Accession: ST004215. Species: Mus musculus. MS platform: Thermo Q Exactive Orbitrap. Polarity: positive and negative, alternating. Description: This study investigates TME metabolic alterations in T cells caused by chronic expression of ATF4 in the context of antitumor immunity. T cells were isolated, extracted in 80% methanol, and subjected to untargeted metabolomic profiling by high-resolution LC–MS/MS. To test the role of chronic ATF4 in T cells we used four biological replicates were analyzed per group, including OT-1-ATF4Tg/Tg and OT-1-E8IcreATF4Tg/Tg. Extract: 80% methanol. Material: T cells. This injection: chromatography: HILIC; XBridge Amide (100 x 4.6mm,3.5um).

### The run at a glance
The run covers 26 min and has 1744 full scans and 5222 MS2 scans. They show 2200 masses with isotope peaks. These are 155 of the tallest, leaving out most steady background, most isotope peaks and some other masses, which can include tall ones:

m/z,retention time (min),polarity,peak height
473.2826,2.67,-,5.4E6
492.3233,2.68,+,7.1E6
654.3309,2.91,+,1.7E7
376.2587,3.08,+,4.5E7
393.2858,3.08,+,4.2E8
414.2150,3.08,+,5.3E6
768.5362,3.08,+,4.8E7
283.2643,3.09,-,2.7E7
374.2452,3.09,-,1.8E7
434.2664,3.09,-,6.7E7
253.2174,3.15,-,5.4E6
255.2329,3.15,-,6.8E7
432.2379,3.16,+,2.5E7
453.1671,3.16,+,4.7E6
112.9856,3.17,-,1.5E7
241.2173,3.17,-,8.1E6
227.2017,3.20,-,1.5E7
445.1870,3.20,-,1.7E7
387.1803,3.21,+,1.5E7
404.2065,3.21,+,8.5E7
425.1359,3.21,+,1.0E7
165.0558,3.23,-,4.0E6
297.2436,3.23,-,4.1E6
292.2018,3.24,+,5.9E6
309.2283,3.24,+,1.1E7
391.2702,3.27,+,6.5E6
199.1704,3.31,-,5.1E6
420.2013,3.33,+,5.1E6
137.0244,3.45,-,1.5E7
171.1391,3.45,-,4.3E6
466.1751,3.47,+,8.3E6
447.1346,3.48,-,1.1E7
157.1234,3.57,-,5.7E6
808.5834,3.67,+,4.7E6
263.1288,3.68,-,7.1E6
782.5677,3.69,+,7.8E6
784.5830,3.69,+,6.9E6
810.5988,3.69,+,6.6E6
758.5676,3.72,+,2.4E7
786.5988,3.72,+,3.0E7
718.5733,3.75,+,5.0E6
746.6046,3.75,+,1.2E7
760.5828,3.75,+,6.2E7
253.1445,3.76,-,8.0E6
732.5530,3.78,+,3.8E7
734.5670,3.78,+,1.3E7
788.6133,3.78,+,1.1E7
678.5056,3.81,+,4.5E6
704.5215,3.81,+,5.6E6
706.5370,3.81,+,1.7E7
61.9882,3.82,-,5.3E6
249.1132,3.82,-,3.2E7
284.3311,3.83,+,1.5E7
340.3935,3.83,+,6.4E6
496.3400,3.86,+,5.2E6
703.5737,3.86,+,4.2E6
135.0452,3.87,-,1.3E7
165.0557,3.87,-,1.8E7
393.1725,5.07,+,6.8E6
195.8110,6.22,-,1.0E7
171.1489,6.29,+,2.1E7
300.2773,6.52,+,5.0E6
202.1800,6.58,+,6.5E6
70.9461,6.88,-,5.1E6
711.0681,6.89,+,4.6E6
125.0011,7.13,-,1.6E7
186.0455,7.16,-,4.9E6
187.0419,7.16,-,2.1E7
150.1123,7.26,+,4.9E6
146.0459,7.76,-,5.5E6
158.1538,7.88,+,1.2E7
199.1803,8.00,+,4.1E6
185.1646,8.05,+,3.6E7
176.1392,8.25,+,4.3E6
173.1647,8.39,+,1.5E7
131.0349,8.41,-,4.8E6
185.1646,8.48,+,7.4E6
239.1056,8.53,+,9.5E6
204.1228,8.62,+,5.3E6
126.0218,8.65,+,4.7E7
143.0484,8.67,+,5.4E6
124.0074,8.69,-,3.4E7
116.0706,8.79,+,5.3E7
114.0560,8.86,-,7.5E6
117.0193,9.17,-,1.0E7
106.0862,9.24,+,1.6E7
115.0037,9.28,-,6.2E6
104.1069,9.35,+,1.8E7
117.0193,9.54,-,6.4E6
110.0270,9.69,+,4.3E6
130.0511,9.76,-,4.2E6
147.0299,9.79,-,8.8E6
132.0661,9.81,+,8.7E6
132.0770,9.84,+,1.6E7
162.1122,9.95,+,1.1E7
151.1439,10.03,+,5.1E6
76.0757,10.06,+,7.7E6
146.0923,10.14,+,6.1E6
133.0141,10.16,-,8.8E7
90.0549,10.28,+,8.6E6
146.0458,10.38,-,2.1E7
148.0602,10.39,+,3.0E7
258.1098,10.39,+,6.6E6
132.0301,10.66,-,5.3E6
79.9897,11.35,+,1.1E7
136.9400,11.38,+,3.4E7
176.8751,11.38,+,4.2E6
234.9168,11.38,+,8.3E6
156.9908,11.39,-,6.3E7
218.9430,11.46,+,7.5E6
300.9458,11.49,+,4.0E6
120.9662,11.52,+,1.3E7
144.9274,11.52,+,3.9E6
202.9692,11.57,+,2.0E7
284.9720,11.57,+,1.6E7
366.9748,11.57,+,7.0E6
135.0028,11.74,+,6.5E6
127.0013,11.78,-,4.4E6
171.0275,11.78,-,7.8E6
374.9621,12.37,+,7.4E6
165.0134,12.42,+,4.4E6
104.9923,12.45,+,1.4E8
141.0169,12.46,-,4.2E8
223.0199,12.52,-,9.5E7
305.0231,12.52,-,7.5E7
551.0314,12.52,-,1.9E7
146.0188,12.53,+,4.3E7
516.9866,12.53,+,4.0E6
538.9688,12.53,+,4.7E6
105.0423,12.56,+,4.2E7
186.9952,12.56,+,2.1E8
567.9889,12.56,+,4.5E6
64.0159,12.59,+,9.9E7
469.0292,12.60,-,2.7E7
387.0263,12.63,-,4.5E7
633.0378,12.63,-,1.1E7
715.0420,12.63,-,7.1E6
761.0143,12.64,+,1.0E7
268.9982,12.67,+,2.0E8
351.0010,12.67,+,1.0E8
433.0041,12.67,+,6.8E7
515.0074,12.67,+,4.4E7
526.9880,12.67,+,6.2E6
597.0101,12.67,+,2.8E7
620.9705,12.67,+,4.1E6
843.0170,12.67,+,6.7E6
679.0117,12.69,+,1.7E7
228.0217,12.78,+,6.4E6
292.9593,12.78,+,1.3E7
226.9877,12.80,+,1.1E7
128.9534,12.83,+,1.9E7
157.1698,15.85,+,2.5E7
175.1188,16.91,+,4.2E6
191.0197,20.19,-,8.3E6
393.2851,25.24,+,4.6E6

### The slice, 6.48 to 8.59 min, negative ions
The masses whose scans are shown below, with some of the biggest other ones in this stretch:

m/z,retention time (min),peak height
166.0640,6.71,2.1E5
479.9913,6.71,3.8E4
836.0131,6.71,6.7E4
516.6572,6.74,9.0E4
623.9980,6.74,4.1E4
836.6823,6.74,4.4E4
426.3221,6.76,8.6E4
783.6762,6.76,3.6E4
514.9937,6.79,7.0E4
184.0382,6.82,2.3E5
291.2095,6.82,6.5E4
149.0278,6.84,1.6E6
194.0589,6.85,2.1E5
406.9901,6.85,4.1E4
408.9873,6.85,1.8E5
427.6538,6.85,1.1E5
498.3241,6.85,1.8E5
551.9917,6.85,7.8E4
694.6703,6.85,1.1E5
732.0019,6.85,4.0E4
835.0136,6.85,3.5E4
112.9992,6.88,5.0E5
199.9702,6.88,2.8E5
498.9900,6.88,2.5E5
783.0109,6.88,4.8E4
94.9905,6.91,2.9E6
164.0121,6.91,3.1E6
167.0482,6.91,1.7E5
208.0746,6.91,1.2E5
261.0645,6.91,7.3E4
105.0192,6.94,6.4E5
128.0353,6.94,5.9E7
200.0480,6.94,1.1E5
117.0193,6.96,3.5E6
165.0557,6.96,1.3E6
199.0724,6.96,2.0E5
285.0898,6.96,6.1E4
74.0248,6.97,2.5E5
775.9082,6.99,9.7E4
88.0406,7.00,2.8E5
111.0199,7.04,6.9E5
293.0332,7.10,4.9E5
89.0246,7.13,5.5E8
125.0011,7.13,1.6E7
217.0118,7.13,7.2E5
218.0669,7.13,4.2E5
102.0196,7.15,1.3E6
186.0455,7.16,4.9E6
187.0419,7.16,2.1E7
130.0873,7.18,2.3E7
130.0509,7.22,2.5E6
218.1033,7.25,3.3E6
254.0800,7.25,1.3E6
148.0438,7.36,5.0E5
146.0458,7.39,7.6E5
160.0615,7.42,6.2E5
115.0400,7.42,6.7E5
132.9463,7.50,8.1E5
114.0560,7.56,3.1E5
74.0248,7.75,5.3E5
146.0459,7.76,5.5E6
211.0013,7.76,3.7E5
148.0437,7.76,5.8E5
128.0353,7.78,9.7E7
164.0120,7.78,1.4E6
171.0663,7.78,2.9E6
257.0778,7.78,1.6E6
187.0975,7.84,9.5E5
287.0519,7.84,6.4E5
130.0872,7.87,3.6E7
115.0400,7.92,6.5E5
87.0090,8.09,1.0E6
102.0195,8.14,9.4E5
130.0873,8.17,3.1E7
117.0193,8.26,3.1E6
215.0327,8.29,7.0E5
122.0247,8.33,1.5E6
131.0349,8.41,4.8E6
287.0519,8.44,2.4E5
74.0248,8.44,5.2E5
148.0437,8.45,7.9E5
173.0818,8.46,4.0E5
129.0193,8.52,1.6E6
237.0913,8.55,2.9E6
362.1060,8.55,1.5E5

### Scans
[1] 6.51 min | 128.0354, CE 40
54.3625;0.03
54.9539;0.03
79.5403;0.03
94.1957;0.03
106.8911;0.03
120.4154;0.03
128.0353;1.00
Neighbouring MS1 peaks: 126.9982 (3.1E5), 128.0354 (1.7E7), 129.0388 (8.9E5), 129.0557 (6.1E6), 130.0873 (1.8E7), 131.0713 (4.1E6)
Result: The ion is C5H6NO3-. This scan alone may not settle the call.

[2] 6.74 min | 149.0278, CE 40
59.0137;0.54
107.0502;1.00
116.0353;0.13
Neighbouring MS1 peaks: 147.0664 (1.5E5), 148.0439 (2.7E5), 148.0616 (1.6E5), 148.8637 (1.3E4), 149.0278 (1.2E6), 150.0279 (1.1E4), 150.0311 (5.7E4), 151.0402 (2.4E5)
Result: Best ion formula, uncertain: C5H9O3S-. Some main peaks are unassigned, so the spectrum may be mixed.

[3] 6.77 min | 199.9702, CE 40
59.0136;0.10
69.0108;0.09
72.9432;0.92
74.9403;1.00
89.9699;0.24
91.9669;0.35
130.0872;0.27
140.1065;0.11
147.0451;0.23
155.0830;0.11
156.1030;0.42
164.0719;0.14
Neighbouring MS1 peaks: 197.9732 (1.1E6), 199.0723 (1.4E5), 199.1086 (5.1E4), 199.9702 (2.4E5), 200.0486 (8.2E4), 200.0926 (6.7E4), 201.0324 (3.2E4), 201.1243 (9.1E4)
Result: No confident match or formula.

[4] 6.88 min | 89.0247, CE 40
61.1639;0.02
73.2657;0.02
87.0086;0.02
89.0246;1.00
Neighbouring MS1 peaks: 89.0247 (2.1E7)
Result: The ion is C3H5O3-. This scan alone may not settle the call.

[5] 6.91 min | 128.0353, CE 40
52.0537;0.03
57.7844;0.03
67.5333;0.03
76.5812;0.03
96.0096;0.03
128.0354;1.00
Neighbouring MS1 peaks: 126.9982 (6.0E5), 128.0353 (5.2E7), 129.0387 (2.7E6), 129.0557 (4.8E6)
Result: The ion is C5H6NO3-. This scan alone may not settle the call.

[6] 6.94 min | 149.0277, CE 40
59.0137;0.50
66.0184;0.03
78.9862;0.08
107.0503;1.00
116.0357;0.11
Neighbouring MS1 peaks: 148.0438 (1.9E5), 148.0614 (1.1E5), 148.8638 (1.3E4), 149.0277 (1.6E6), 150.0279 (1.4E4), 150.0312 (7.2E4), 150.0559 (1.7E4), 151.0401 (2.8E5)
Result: Best ion formula, uncertain: C5H9O3S-. Some main peaks are unassigned, so the spectrum may be mixed.

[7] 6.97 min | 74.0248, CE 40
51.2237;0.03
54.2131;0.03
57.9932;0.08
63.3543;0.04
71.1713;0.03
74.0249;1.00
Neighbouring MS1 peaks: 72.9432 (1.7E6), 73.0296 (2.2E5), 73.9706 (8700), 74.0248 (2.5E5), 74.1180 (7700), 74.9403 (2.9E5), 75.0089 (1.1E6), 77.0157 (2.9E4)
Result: The ion is C2H4NO2-. May be an in-source fragment.

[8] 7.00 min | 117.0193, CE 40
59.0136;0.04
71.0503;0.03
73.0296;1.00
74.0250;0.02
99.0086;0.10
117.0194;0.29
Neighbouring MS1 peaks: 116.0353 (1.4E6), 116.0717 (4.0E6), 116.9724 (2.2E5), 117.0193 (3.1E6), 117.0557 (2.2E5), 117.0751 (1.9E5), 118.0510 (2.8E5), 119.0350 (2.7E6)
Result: [M-H]- of C4H6O4, probably Succinic acid, O=C(O)CCC(=O)O.
Peak formulas, by exact mass:
  59.0136 C2H3O2- acetate or sugar cross-ring ion
  73.0296 C3H5O2- (CO2 lost)
  99.0086 C4H3O3- (H2O lost)
  117.0194 precursor
Possible structures for C4H6O4 [M-H]- (probability):
  Succinic acid, O=C(O)CCC(=O)O: 78%
  other: 22%

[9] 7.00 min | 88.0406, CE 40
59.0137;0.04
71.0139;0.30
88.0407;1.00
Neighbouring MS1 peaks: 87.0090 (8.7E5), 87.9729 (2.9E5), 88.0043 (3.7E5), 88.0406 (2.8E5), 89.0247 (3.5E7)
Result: Tentatively Alanine, CC(N)C(=O)O or a related isomer (C3H7NO2, [M-H]-). Likely class: Carboxylic acids and derivatives. The spectrum may be mixed.
Peak formulas, by exact mass:
  59.0137 C2H3O2- (CH3N lost)
  71.0139 C3H3O2- (NH3 lost)
  88.0407 precursor
Possible structures for C3H7NO2 [M-H]- (probability):
  Alanine, CC(N)C(=O)O: 41%
  beta-Alanine, NCCC(=O)O: 6%
  other: 53%

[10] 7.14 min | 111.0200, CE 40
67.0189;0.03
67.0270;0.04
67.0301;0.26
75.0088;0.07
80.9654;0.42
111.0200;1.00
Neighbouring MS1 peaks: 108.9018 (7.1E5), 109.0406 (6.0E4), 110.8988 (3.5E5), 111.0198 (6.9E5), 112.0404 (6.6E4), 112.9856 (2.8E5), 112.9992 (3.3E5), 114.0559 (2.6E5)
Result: The ion is C4H3N2O2-.

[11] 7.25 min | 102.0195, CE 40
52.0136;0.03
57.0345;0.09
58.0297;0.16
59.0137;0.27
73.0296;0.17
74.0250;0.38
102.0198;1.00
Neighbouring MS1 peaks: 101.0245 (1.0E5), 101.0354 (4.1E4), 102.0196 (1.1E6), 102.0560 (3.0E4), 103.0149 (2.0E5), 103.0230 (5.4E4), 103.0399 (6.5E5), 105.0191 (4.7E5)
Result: Tentatively N-formylglycine, O=CNCC(=O)O (C3H5NO3, [M-H]-). Likely class: Carboxylic acids and derivatives.
Peak formulas, by exact mass:
  58.0297 C2H4NO- (CO2 lost)
  59.0137 C2H3O2- (HNCO lost)
  74.0250 C2H4NO2- (CO lost)
  102.0198 precursor
Possible structures for C3H5NO3 [M-H]- (probability):
  N-formylglycine, O=CNCC(=O)O: 69%
  other: 31%

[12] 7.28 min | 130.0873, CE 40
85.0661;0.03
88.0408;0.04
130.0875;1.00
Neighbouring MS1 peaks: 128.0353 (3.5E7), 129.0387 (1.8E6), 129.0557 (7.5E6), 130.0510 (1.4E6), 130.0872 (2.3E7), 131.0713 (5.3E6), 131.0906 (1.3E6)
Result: The ion is C6H12NO2-.
Peak formulas, by exact mass:
  85.0661 C5H9O- (CH3NO lost)
  88.0408 C3H6NO2- (C3H6 lost)
  130.0875 precursor

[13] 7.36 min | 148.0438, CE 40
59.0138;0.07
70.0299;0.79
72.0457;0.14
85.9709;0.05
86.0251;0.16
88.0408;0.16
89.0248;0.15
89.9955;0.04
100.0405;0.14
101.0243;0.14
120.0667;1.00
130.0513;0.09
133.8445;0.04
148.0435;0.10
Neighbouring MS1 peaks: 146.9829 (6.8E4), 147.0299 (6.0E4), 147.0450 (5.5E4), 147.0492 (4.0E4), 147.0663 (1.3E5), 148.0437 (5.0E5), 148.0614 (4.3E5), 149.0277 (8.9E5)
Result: The ion is C5H10NO2S-.
Peak formulas, by exact mass:
  59.0138 C2H3O2- (C3H7NS lost)
  70.0299 C3H4NO- (C2H6OS lost)
  72.0457 C3H6NO- (C2H4OS lost)
  85.9709 C2NOS-
  86.0251 C3H4NO2- (C2H6S lost)
  88.0408 C3H6NO2- (C2H4S lost)
  100.0405 C4H6NO2- (CH4S lost)
  148.0435 precursor

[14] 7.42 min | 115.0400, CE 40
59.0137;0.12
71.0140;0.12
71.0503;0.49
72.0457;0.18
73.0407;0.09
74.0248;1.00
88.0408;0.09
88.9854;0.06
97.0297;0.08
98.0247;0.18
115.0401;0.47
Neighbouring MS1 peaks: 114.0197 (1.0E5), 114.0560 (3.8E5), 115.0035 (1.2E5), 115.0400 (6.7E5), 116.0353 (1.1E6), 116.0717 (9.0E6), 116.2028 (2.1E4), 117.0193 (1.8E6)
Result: The ion is C5H7O3-. Some main peaks are unassigned, so the spectrum may be mixed.

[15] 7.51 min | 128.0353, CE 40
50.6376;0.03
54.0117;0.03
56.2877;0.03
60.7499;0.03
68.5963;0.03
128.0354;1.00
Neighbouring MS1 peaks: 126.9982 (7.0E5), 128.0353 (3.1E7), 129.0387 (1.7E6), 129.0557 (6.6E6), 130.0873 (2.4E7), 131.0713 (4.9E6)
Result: The ion is C5H6NO3-. This scan alone may not settle the call.

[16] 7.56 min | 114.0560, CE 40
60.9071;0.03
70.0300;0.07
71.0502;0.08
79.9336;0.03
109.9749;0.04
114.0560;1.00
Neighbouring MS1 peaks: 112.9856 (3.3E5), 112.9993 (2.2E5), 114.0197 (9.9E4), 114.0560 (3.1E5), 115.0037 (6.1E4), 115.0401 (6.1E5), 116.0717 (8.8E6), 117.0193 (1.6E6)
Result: Ion C5H8NO2-, likely [M-H]- of C5H9NO2; structure open.
Peak formulas, by exact mass:
  70.0300 C3H4NO- (C2H4O lost)
  71.0502 C4H7O- (HNCO lost)
  114.0560 precursor
Possible structures for C5H9NO2 [M-H]- (probability):
  4-hydroxy-3-iminopentan-2-one, CC(=O)C(=N)C(C)O: 14%
  4-hydroxy-1-iminopentan-2-one, CC(O)CC(=O)C=N: 4%
  other: 82%

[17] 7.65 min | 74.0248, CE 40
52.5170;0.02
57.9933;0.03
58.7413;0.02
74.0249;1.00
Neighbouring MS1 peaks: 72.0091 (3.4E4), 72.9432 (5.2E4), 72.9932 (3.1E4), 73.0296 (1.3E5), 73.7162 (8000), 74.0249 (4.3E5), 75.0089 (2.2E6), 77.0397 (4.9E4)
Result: The ion is C2H4NO2-. This scan alone may not settle the call.

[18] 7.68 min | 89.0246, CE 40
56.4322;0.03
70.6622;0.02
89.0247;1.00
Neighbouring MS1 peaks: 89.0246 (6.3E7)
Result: Best ion formula, uncertain: C3H5O3-. May be an in-source fragment.

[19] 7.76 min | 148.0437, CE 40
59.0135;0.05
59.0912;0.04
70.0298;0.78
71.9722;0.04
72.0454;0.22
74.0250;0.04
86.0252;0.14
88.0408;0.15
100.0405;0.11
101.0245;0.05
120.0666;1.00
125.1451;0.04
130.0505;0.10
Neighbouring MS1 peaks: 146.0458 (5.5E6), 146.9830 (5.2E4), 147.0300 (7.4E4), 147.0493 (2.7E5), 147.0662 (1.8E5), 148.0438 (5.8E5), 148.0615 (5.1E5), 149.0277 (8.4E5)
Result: The ion is C5H10NO2S-.
Peak formulas, by exact mass:
  59.0135 C2H3O2- (C3H7NS lost)
  70.0298 C3H4NO- (C2H6OS lost)
  72.0454 C3H6NO- (C2H4OS lost)
  74.0250 C2H4NO2- (C3H6S lost)
  86.0252 C3H4NO2- (C2H6S lost)
  88.0408 C3H6NO2- (C2H4S lost)
  100.0405 C4H6NO2- (CH4S lost)

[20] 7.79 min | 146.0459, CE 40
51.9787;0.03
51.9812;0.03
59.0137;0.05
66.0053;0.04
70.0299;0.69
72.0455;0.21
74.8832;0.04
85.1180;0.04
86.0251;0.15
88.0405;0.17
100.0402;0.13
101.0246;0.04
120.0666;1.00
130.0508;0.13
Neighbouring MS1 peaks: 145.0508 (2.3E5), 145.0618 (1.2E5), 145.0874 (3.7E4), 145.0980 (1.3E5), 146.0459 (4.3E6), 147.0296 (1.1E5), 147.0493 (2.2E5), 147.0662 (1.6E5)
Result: The ion is C5H8NO4-.
Peak formulas, by exact mass:
  59.0137 C2H3O2- (C3H5NO2 lost)
  70.0299 C3H4NO- (C2H4O3 lost)
  72.0455 C3H6NO- (C2H2O3 lost)
  86.0251 C3H4NO2- (C2H4O2 lost)
  88.0405 C3H6NO2- (C2H2O2 lost)
  100.0402 C4H6NO2- (CH2O2 lost)
  101.0246 C4H5O3- (CH3NO lost)

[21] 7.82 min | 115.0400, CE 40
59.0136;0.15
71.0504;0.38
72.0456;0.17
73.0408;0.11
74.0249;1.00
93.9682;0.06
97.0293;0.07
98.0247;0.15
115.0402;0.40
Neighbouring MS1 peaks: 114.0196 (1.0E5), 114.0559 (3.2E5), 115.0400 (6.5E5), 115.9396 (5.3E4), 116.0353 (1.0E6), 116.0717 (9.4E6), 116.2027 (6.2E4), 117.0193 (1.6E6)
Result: The ion is C5H7O3-. Some main peaks are unassigned, so the spectrum may be mixed.

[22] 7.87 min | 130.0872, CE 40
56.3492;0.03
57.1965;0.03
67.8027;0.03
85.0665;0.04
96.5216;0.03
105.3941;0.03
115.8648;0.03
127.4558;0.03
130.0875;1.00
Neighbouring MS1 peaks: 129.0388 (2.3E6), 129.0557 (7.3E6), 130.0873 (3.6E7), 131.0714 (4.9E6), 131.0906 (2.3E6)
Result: The ion is C6H12NO2-. This scan alone may not settle the call.

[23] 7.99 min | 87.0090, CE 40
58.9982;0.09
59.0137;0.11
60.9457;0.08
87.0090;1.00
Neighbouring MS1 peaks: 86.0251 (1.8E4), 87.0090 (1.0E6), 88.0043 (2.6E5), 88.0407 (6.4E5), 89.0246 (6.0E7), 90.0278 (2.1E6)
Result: Best ion formula, uncertain: C3H3O3-.

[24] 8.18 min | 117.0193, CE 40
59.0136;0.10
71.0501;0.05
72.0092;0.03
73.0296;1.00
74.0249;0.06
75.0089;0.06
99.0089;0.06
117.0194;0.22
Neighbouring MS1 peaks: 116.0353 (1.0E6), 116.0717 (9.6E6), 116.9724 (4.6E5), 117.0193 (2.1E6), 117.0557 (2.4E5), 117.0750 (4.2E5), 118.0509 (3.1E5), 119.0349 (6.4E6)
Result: [M-H]- of C4H6O4, probably Succinic acid, O=C(O)CCC(=O)O.
Peak formulas, by exact mass:
  59.0136 C2H3O2- acetate or sugar cross-ring ion
  73.0296 C3H5O2- (CO2 lost)
  75.0089 C2H3O3- (C2H2O lost)
  99.0089 C4H3O3- (H2O lost)
  117.0194 precursor
Possible structures for C4H6O4 [M-H]- (probability):
  Succinic acid, O=C(O)CCC(=O)O: 78%
  other: 22%

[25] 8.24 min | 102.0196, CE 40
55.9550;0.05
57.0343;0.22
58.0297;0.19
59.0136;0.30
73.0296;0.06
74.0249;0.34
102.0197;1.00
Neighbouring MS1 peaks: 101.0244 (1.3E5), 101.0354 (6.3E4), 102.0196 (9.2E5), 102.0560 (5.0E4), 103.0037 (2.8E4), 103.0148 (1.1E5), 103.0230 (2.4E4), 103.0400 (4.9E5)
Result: Tentatively N-formylglycine, O=CNCC(=O)O (C3H5NO3, [M-H]-). Likely class: Carboxylic acids and derivatives.
Peak formulas, by exact mass:
  58.0297 C2H4NO- (CO2 lost)
  59.0136 C2H3O2- (HNCO lost)
  74.0249 C2H4NO2- (CO lost)
  102.0197 precursor
Possible structures for C3H5NO3 [M-H]- (probability):
  N-formylglycine, O=CNCC(=O)O: 69%
  other: 31%

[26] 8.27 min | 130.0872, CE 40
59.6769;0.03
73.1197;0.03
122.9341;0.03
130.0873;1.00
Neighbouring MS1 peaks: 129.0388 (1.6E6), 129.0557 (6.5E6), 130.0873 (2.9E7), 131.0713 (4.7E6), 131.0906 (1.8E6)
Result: The ion is C6H12NO2-. This scan alone may not settle the call.

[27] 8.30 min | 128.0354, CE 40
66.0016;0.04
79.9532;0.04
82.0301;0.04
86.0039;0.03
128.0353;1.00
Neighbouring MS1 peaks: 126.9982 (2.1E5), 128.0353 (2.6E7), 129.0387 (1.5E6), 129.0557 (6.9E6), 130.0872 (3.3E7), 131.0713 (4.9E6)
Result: The ion is C5H6NO3-.

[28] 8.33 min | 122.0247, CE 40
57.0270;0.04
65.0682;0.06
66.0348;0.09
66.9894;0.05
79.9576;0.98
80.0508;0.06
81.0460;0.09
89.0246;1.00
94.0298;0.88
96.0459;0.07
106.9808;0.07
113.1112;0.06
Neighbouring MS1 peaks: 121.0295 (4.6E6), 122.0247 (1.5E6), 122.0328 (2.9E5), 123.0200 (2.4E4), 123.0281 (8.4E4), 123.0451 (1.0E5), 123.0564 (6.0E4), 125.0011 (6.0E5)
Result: Ion C6H4NO2-, likely [M-H]- of C6H5NO2; structure open. Some main peaks are unassigned, so the spectrum may be mixed.

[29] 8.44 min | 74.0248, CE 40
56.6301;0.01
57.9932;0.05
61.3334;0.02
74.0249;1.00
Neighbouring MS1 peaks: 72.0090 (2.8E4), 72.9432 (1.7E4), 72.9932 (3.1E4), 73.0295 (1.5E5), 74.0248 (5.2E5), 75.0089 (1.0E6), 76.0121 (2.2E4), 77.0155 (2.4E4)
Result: Tentatively Acetohydroxamic acid, CC(=O)NO (C2H5NO2, [M-H]-). This scan alone may not settle the call.
Peak formulas, by exact mass:
  57.9932 CNO2- (CH4 lost)
  74.0249 precursor
Possible structures for C2H5NO2 [M-H]- (probability):
  Acetohydroxamic acid, CC(=O)NO: 69%
  Glycine, NCC(=O)O: 3%
  other: 28%

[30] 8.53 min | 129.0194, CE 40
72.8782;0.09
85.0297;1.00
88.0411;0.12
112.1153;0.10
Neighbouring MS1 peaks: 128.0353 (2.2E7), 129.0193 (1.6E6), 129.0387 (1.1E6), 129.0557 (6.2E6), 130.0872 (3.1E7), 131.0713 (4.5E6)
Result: Ion C5H5O4-, likely [M-H]- of C5H6O4; structure open. The spectrum may be mixed.
Peak formulas, by exact mass:
  85.0297 C4H5O2- (CO2 lost)

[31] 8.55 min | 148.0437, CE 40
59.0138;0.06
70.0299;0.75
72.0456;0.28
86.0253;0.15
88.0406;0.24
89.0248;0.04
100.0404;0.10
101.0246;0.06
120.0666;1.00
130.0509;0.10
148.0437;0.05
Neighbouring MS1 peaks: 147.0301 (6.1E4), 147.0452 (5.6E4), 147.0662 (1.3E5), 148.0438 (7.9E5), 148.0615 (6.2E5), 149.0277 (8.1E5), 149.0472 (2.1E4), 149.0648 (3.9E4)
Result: The ion is C5H10NO2S-.
Peak formulas, by exact mass:
  59.0138 C2H3O2- (C3H7NS lost)
  70.0299 C3H4NO- (C2H6OS lost)
  72.0456 C3H6NO- (C2H4OS lost)
  86.0253 C3H4NO2- (C2H6S lost)
  88.0406 C3H6NO2- (C2H4S lost)
  100.0404 C4H6NO2- (CH4S lost)
  148.0437 precursor

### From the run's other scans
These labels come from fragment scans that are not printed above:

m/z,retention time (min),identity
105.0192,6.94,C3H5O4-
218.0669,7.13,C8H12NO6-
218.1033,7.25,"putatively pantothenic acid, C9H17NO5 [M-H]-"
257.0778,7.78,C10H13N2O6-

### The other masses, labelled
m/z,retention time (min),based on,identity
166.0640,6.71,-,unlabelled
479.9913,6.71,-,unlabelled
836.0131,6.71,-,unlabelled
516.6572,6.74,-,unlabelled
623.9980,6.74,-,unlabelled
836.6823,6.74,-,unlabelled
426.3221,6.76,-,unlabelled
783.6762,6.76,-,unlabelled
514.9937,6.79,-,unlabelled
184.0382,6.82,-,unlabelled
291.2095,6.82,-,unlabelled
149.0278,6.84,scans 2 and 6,tentatively C5H9O3S- (the spectrum may be mixed)
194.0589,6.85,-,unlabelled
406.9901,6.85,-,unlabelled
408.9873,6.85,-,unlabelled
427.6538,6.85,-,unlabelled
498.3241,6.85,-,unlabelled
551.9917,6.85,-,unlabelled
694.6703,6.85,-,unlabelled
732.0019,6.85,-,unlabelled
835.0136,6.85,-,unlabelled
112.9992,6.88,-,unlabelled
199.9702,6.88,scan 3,unlabelled
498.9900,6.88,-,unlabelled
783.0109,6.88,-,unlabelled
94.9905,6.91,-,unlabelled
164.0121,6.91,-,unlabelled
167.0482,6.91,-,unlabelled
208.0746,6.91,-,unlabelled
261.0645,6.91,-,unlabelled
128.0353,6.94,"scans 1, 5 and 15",probably C5H6NO3-
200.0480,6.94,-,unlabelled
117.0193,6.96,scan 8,"likely Succinic acid, C4H6O4 [M-H]-"
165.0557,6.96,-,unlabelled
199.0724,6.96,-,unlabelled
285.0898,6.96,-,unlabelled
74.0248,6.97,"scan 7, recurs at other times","probably C2H4NO2- (perhaps background, or a peak's tail)"
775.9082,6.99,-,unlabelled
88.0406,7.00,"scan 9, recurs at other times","tentatively Alanine or an isomer, C3H7NO2 [M-H]- (the spectrum may be mixed) (perhaps background, or a peak's tail)"
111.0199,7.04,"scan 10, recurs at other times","probably C4H3N2O2- (perhaps background, or a peak's tail)"
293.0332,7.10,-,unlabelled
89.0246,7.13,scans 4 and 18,probably C3H5O3-
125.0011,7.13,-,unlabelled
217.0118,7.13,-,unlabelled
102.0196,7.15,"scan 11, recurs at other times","tentatively N-formylglycine, C3H5NO3 [M-H]- (perhaps background, or a peak's tail)"
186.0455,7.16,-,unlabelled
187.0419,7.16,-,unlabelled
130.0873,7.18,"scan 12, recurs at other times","C6H12NO2- (perhaps background, or a peak's tail)"
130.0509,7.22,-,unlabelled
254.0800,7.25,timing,probably [M+Cl]- of the molecule that gives 218.1033 (putatively pantothenic acid)
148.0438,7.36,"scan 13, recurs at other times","C5H10NO2S- (perhaps background, or a peak's tail)"
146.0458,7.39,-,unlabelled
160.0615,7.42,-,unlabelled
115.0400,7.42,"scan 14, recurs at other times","probably C5H7O3- (the spectrum may be mixed) (perhaps background, or a peak's tail)"
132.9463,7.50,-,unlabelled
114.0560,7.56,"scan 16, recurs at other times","probably C5H9NO2 [M-H]- (perhaps background, or a peak's tail)"
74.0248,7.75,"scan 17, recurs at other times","probably C2H4NO2- (perhaps background, or a peak's tail)"
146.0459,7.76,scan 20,C5H8NO4-
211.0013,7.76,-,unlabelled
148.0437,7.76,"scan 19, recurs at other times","C5H10NO2S- (perhaps background, or a peak's tail)"
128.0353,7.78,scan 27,probably C5H6NO3-
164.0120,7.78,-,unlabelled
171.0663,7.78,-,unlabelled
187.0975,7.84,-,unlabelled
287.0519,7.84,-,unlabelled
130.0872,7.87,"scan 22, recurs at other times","probably C6H12NO2- (perhaps background, or a peak's tail)"
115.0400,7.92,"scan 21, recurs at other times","probably C5H7O3- (the spectrum may be mixed) (perhaps background, or a peak's tail)"
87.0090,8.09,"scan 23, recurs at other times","tentatively C3H3O3- (perhaps background, or a peak's tail)"
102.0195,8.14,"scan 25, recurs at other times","tentatively N-formylglycine, C3H5NO3 [M-H]- (perhaps background, or a peak's tail)"
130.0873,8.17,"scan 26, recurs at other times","probably C6H12NO2- (perhaps background, or a peak's tail)"
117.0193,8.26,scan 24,"likely Succinic acid, C4H6O4 [M-H]-"
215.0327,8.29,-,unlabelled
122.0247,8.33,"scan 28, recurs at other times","probably C6H5NO2 [M-H]- (the spectrum may be mixed) (perhaps background, or a peak's tail)"
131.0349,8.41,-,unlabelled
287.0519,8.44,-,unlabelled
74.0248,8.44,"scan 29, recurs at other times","tentatively Acetohydroxamic acid, C2H5NO2 [M-H]- (perhaps background, or a peak's tail)"
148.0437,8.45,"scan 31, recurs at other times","C5H10NO2S- (perhaps background, or a peak's tail)"
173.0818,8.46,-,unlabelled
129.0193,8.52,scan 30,probably C5H6O4 [M-H]- (the spectrum may be mixed)
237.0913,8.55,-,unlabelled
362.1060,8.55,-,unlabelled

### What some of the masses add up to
- At 7.25 min, 2 masses probably come from one molecule, putatively pantothenic acid (C9H17NO5): 218.1033 [M-H]- and 254.0800 [M+Cl]-.